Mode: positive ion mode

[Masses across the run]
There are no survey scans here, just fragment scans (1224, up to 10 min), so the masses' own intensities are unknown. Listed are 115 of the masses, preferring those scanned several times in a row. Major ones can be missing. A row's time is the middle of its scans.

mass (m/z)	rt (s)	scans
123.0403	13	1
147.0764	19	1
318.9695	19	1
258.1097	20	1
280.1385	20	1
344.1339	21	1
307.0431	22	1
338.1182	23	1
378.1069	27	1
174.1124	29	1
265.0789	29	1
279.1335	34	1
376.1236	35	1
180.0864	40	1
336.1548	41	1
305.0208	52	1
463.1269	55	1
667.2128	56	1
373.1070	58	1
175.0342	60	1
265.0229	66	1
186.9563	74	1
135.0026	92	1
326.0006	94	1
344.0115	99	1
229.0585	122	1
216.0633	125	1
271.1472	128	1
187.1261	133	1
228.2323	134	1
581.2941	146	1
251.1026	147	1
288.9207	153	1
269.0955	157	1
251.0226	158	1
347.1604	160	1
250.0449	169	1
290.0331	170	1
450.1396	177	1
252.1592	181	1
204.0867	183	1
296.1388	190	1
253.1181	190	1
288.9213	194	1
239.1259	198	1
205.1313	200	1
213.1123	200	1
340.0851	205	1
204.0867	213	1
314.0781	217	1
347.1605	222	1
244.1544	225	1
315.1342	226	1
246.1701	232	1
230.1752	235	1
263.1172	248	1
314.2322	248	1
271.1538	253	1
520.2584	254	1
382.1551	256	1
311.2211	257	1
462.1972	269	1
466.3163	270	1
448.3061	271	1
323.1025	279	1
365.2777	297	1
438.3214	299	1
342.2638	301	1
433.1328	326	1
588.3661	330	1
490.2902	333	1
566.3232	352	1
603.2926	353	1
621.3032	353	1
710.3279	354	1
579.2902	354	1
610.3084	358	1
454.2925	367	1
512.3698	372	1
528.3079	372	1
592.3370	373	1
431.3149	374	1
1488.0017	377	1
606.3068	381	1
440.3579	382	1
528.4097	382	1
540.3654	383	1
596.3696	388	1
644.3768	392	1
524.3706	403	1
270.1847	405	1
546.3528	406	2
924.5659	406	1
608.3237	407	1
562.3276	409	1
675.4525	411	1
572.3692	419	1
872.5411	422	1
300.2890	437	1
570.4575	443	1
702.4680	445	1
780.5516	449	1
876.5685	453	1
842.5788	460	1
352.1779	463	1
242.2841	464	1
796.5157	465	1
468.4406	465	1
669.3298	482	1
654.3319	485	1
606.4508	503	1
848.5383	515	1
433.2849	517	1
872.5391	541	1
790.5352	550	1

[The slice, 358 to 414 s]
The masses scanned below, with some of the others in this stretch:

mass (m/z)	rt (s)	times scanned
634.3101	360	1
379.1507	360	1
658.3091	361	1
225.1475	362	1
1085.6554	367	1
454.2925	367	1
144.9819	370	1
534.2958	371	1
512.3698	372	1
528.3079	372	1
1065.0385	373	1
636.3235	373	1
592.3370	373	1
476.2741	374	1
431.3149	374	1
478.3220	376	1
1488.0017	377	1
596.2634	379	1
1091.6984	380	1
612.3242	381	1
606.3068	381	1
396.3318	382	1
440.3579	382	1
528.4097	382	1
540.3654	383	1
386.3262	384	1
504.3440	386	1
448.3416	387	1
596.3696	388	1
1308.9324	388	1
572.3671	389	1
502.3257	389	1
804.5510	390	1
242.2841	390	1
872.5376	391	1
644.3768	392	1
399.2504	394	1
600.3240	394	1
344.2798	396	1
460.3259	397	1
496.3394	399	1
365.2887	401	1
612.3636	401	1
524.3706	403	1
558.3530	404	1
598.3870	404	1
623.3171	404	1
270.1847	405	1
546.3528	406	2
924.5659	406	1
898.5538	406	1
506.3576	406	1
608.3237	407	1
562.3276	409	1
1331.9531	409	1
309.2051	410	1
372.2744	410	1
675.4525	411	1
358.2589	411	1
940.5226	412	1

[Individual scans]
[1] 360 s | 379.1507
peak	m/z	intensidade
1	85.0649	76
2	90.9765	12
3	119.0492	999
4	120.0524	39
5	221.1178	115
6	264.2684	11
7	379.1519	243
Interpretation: C21H24NaO5+; most likely C21H24O5 as [M+Na]+. No structure assigned. Confidence 0.84. Likely class: Benzene and substituted derivatives.
Peaks:
- 85.0649 = C5H9O+
- 119.0492 = C8H7O+
- 221.1178 = C13H17O3+
- 379.1519 = C21H24NaO5+ (precursor)

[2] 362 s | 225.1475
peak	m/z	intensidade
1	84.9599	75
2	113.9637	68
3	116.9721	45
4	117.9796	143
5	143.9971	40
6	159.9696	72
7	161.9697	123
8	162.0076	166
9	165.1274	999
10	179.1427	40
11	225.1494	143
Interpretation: Tentatively 3-(3-methyl-5-pentylfuran-2-yl)propanoic acid, CCCCCc1cc(C)c(CCC(=O)O)o1 (C13H20O3, [M+H]+). Confidence 0.56.
Candidates for C13H20O3 [M+H]+, with the chance of each:
- 3-(3-methyl-5-pentylfuran-2-yl)propanoic acid, CCCCCc1cc(C)c(CCC(=O)O)o1: 56%
- 2-(4-methyl-2-oxo-3-pentylcyclopent-3-en-1-yl)acetic acid, CCCCCC1=C(C)CC(CC(=O)O)C1=O: 5%
- 2-[(4E)-1-methyl-3-oxo-4-pentylidenecyclopentyl]acetic acid, CCCCC=C1CC(C)(CC(=O)O)CC1=O: 5%
- (3-oxo-2-pentylcyclopenten-1-yl)methyl acetate, CCCCCC1=C(COC(C)=O)CCC1=O: 4%
- none of these: 30%
Peaks:
- 165.1274 = C11H17O+
- 225.1494 = C13H21O3+ (precursor)

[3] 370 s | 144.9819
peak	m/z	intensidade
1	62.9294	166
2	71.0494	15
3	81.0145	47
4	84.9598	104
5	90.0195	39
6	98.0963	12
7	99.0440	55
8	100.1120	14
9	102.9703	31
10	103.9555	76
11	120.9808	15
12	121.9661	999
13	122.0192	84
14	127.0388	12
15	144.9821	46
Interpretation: Reads as inorganic or metal-containing ion. Confidence 0.80.

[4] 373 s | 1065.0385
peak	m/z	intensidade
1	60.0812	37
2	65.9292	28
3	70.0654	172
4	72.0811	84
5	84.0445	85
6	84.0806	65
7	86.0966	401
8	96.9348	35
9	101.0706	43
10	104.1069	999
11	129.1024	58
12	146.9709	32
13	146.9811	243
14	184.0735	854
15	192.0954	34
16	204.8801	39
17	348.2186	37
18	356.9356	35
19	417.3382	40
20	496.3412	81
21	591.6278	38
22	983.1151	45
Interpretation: By mass alone: 129.1024 C6H13N2O+, 104.1069 C5H14NO+, 86.0966 C5H12N+, 84.0806 C5H10N+, 84.0445 C4H6NO+, 72.0811 C4H10N+, 70.0654 C4H8N+. Possible markers: 104.1069 (choline), 70.0654 (proline immonium). Formula: undetermined. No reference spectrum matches.

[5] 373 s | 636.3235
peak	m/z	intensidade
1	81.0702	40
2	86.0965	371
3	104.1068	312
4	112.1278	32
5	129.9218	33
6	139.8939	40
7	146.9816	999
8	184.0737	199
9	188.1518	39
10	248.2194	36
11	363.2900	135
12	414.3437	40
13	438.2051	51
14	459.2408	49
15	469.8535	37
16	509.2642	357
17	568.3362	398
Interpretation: By mass alone: 104.1068 C5H14NO+, 86.0965 C5H12N+. Possible markers: 104.1068 (choline). Formula: undetermined. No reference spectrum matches.

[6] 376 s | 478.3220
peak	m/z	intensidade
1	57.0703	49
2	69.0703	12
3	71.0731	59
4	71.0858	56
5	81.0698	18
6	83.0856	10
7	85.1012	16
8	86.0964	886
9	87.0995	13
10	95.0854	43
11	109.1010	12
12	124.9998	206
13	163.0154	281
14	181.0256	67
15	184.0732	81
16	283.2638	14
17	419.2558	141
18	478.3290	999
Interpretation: By mass alone: 86.0964 C5H12N+, 71.0858 C5H11+, 57.0703 C4H9+. Formula: undetermined. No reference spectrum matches.

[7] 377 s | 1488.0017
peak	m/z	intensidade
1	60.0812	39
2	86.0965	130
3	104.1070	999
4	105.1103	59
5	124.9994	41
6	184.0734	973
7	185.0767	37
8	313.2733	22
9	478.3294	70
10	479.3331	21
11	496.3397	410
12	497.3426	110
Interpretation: By mass alone: 104.1070 C5H14NO+, 86.0965 C5H12N+. Possible markers: 104.1070 (choline). Formula: undetermined. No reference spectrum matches.

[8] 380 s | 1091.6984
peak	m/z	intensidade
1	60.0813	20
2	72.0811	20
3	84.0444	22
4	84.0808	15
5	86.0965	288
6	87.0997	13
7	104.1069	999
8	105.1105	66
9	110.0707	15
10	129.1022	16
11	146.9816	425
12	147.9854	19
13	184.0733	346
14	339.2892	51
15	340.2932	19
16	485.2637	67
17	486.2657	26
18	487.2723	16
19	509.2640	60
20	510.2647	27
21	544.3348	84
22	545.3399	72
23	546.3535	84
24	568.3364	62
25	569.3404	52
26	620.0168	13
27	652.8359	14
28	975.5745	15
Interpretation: Tentatively the lipid LPC 20:3 (C28H52NO7P, [2M+H]+). Another ion of the same compound would help confirm this. Confidence 0.66.
Peaks:
- 86.0965 = C5H12N+
- 104.1069 = C5H14NO+
- 184.0733 = C5H15NO4P+
- 339.2892 = C21H39O3+

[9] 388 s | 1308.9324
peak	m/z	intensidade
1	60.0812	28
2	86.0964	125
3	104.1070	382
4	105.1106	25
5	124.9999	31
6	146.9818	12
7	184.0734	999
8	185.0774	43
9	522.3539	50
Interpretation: By mass alone: 104.1070 C5H14NO+, 86.0964 C5H12N+. Possible markers: 104.1070 (choline). Formula: undetermined. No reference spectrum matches.

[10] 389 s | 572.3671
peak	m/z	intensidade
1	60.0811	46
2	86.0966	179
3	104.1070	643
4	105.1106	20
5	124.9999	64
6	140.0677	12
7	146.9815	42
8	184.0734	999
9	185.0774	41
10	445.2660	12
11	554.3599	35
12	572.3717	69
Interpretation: Tentatively the lipid LPC 22:4 (C30H54NO7P, [M+H]+). Confidence 0.52.
Peaks:
- 60.0811 = C3H10N+
- 86.0966 = C5H12N+
- 104.1070 = C5H14NO+
- 124.9999 = C2H6O4P+
- 184.0734 = C5H15NO4P+
- 572.3717 = C30H55NO7P+ (precursor)

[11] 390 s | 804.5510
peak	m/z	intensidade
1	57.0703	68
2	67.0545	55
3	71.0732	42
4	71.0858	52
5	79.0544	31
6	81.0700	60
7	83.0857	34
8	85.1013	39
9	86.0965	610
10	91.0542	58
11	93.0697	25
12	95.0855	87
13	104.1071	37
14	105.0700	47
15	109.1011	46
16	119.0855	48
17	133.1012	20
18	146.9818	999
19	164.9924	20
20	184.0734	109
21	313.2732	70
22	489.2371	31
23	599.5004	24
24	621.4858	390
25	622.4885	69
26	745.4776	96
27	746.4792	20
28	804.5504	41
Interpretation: Tentatively the lipid PC 36:4 (C44H80NO8P, [M+Na]+). Confidence 0.59.
Peaks:
- 57.0703 = C4H9+
- 67.0545 = C5H7+
- 71.0858 = C5H11+
- 81.0700 = C6H9+
- 86.0965 = C5H12N+
- 91.0542 = C7H7+
- 95.0855 = C7H11+
- 105.0700 = C8H9+
- 109.1011 = C8H13+
- 119.0855 = C9H11+
- 146.9818 = C2H5NaO4P+
- 313.2732 = C19H37O3+
- 745.4776 = C41H71NaO8P+
- 804.5504 = C44H80NNaO8P+ (precursor)

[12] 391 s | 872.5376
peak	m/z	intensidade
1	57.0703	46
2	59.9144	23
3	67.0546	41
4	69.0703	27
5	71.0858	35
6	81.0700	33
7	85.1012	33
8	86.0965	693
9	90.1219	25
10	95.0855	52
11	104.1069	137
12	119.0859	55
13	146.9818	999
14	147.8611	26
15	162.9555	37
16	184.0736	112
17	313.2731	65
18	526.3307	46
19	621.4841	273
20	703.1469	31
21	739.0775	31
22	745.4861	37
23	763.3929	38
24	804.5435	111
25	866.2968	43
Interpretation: By mass alone: 119.0859 C9H11+, 104.1069 C5H14NO+, 95.0855 C7H11+, 86.0965 C5H12N+. Formula: undetermined. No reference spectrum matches.

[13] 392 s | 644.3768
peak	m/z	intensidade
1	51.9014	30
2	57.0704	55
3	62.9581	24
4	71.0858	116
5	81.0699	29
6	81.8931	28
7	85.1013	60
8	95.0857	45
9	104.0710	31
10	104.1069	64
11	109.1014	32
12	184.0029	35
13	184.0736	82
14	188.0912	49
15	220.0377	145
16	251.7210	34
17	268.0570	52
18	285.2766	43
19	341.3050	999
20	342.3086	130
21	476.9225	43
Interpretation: C29H59NO12P+; most likely C29H58NO12P as [M+H]+. No structure assigned. Confidence 0.87. Likely class: Glycerophospholipids.
Candidates for C29H58NO12P [M+H]+, with the chance of each:
- CCCCCCCCCCCCCCCCCC(=O)OCC(O)COP(=O)(O)OCCNCC1(O)OCC(O)C(O)C1O: 11%
- CCCCCCCCCCCCCCCCCC(=O)OC(CO)COP(=O)(O)OCCNCC1(O)OCC(O)C(O)C1O: 7%
- none of these: 82%
Peaks:
- 57.0704 = C4H9+
- 71.0858 = C5H11+
- 85.1013 = C6H13+
- 95.0857 = C7H11+
- 104.1069 = C5H14NO+
- 184.0736 = C5H15NO4P+
- 188.0912 = C8H14NO4+
- 220.0377 = C7H11NO5P+
- 268.0570 = C8H15NO7P+
- 341.3050 = C21H41O3+

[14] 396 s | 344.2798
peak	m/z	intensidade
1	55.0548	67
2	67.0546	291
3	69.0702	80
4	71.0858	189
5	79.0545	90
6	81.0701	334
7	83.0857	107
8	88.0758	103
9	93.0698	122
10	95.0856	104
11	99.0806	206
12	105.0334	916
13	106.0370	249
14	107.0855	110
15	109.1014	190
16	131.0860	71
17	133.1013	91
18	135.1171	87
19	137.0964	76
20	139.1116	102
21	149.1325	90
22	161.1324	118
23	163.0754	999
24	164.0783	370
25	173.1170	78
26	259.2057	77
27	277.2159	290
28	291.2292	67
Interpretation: Ion formula C19H38NO4+; adduct and structure open. This scan alone may not settle the call. Confidence 0.96.
Peaks:
- 55.0548 = C4H7+
- 67.0546 = C5H7+
- 69.0702 = C5H9+
- 71.0858 = C5H11+
- 79.0545 = C6H7+
- 81.0701 = C6H9+
- 83.0857 = C6H11+
- 88.0758 = C4H10NO+
- 93.0698 = C7H9+
- 95.0856 = C7H11+
- 99.0806 = C6H11O+
- 105.0334 = C7H5O+
- 107.0855 = C8H11+
- 109.1014 = C8H13+
- 131.0860 = C10H11+
- 133.1013 = C10H13+
- 135.1171 = C10H15+
- 137.0964 = C9H13O+
- 139.1116 = C9H15O+
- 149.1325 = C11H17+
- 161.1324 = C12H17+
- 163.0754 = C10H11O2+
- 173.1170 = C9H17O3+
- 259.2057 = C18H27O+
- 277.2159 = C18H29O2+

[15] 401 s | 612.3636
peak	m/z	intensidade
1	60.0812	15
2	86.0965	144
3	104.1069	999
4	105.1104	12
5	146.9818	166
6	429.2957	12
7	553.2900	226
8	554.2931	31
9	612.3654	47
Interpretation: Probably PC 22:2, C30H56NO8P, as [M+Na]+. Confidence 0.88.
Peaks:
- 86.0965 = C5H12N+
- 104.1069 = C5H14NO+
- 146.9818 = C2H5NaO4P+
- 553.2900 = C27H47NaO8P+
- 612.3654 = C30H56NNaO8P+ (precursor)

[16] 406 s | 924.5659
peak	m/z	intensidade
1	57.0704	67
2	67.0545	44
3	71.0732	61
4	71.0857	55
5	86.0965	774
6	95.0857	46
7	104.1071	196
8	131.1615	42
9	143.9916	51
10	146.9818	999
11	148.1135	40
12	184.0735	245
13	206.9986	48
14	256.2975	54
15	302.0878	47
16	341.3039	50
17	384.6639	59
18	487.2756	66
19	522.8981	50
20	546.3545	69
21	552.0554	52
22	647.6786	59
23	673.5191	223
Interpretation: By mass alone: 104.1071 C5H14NO+, 86.0965 C5H12N+, 71.0857 C5H11+, 57.0704 C4H9+. Possible markers: 104.1071 (choline). Formula: undetermined. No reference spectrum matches.

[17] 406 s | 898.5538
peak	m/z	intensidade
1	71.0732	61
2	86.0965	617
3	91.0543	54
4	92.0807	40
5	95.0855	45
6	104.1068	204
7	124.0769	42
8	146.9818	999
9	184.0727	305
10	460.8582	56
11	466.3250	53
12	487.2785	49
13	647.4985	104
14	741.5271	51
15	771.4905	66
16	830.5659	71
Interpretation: By mass alone: 104.1068 C5H14NO+, 91.0543 C7H7+, 86.0965 C5H12N+. Possible markers: 104.1068 (choline). Formula: undetermined. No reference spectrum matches.

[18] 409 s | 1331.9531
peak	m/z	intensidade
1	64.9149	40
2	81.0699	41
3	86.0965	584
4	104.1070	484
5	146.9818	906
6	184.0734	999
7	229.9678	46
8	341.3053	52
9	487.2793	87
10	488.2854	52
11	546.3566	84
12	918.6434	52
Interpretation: By mass alone: 104.1070 C5H14NO+, 86.0965 C5H12N+. Possible markers: 104.1070 (choline). Formula: undetermined. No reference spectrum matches.

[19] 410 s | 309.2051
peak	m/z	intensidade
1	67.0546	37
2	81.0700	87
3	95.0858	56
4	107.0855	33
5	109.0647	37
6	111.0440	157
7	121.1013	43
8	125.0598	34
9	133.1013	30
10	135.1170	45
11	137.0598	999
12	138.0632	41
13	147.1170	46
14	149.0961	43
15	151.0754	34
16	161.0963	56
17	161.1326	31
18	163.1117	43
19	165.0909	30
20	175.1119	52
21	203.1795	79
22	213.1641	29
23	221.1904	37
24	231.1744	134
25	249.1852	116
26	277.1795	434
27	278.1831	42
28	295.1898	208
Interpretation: C18H29O4+; most likely C18H28O4 as [M+H]+. No structure assigned. Confidence 0.80.
Peaks:
- 81.0700 = C6H9+
- 95.0858 = C7H11+
- 111.0440 = C6H7O2+
- 121.1013 = C9H13+
- 135.1170 = C10H15+
- 137.0598 = C8H9O2+
- 147.1170 = C11H15+
- 149.0961 = C10H13O+
- 161.0963 = C11H13O+
- 163.1117 = C11H15O+
- 175.1119 = C12H15O+
- 203.1795 = C15H23+
- 231.1744 = C16H23O+
- 249.1852 = C16H25O2+
- 277.1795 = C17H25O3+
- 295.1898 = C17H27O4+

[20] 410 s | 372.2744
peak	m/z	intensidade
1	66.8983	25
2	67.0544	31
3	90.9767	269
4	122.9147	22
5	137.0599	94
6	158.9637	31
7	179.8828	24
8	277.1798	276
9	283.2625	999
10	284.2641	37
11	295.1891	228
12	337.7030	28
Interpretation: Tentative composition C20H38NO5+. Confidence 0.66.
Candidates for C20H34O5 [M+NH4]+, with the chance of each:
- PGD1, CCCCCC(O)C=CC1C(=O)CC(O)C1CCCCCCC(=O)O: 12%
- none of these: 88%
Peaks:
- 137.0599 = C8H9O2+
- 277.1798 = C17H25O3+
- 283.2625 = C18H35O2+
- 295.1891 = C17H27O4+

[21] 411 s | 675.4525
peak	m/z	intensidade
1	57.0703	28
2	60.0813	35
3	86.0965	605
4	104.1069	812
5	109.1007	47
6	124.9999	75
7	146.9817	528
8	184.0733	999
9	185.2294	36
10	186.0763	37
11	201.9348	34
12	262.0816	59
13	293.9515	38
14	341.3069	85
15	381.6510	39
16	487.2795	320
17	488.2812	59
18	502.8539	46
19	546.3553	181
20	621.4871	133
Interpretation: By mass alone: 104.1069 C5H14NO+, 86.0965 C5H12N+. Possible markers: 104.1069 (choline). Formula: undetermined. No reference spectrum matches.

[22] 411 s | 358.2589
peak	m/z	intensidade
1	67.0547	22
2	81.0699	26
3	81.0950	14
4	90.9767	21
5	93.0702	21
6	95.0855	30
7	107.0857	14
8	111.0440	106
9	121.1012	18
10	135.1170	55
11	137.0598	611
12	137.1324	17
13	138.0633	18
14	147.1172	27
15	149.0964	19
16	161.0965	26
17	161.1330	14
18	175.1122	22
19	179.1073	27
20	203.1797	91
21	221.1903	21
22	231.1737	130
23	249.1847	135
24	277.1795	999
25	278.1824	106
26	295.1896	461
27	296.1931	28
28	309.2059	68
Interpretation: [M+NH4]+ of C19H32O5; a weak lead is COC(=O)CCCCCCCCCCC1(OC)OC(=O)C(C)=C1C or something close to it. Confidence 0.60.
Peaks:
- 111.0440 = C6H7O2+
- 135.1170 = C10H15+
- 137.0598 = C8H9O2+
- 231.1737 = C16H23O+
- 249.1847 = C16H25O2+
- 277.1795 = C17H25O3+
- 295.1896 = C17H27O4+
- 309.2059 = C18H29O4+

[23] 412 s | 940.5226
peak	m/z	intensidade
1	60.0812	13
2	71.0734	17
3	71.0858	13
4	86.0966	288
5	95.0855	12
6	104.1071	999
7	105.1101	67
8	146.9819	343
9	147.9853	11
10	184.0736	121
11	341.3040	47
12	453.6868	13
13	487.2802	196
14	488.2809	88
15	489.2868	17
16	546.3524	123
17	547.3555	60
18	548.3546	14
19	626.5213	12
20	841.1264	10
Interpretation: By mass alone: 104.1071 C5H14NO+, 86.0966 C5H12N+. Possible markers: 104.1071 (choline). Formula: undetermined. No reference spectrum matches.

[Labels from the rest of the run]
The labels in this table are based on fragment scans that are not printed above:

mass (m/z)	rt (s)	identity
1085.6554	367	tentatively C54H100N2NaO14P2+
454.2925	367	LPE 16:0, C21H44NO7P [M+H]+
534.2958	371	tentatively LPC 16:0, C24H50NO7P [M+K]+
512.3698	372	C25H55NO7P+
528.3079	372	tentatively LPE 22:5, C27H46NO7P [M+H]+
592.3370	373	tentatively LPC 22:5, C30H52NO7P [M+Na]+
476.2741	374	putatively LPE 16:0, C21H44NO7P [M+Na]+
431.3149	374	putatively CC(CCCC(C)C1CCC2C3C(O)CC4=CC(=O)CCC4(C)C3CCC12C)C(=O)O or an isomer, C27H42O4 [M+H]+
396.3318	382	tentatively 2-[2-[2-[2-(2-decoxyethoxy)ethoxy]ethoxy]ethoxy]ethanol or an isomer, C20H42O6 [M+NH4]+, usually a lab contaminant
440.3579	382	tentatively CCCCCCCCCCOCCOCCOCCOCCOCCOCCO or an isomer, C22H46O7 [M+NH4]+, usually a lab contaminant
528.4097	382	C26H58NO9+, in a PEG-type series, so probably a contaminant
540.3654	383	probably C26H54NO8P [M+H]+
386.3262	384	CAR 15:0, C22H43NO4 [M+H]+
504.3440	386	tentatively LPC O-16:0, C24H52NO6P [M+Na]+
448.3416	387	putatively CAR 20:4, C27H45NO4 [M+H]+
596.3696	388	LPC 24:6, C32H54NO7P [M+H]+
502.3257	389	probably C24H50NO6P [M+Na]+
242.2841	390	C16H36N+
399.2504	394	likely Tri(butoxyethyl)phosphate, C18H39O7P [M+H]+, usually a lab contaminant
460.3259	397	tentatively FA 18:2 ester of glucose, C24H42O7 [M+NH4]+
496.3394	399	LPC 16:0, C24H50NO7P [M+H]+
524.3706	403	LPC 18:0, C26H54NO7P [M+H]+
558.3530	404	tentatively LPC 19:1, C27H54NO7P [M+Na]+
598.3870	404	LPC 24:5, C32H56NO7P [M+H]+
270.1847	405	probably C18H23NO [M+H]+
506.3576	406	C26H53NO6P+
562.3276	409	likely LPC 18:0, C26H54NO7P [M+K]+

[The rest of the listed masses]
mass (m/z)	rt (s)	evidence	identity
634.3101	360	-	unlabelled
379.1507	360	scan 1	probably C21H24O5 [M+Na]+
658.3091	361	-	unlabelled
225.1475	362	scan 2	tentatively 3-(3-methyl-5-pentylfuran-2-yl)propanoic acid, C13H20O3 [M+H]+
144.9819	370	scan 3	probably an inorganic or metal-containing ion
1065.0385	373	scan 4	unlabelled
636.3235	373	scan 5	unlabelled
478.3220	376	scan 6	unlabelled
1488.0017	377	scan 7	unlabelled
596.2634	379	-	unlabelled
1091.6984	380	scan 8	tentatively LPC 20:3, C28H52NO7P [2M+H]+
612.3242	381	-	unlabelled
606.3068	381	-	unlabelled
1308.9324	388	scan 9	unlabelled
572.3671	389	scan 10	tentatively LPC 22:4, C30H54NO7P [M+H]+
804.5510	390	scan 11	tentatively PC 36:4, C44H80NO8P [M+Na]+
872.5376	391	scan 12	unlabelled
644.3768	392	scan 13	probably C29H58NO12P [M+H]+
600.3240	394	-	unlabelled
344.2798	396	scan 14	probably C19H38NO4+
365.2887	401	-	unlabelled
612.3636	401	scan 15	likely PC 22:2, C30H56NO8P [M+Na]+
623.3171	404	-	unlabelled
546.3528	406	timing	probably [M+Na]+ of the molecule that gives 524.3706 (LPC 18:0)
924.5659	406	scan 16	unlabelled
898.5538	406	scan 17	unlabelled
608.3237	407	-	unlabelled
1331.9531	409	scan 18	unlabelled
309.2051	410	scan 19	probably C18H28O4 [M+H]+
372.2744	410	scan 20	tentatively C20H38NO5+
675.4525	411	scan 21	unlabelled
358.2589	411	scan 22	tentatively COC(=O)CCCCCCCCCCC1(OC)OC(=O)C(C)=C1C or an isomer, C19H32O5 [M+NH4]+
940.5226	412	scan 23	unlabelled

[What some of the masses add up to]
- At 403 s, 2 masses probably come from one molecule, LPC 18:0 (C26H54NO7P): 524.3706 [M+H]+ and 546.3528 [M+Na]+.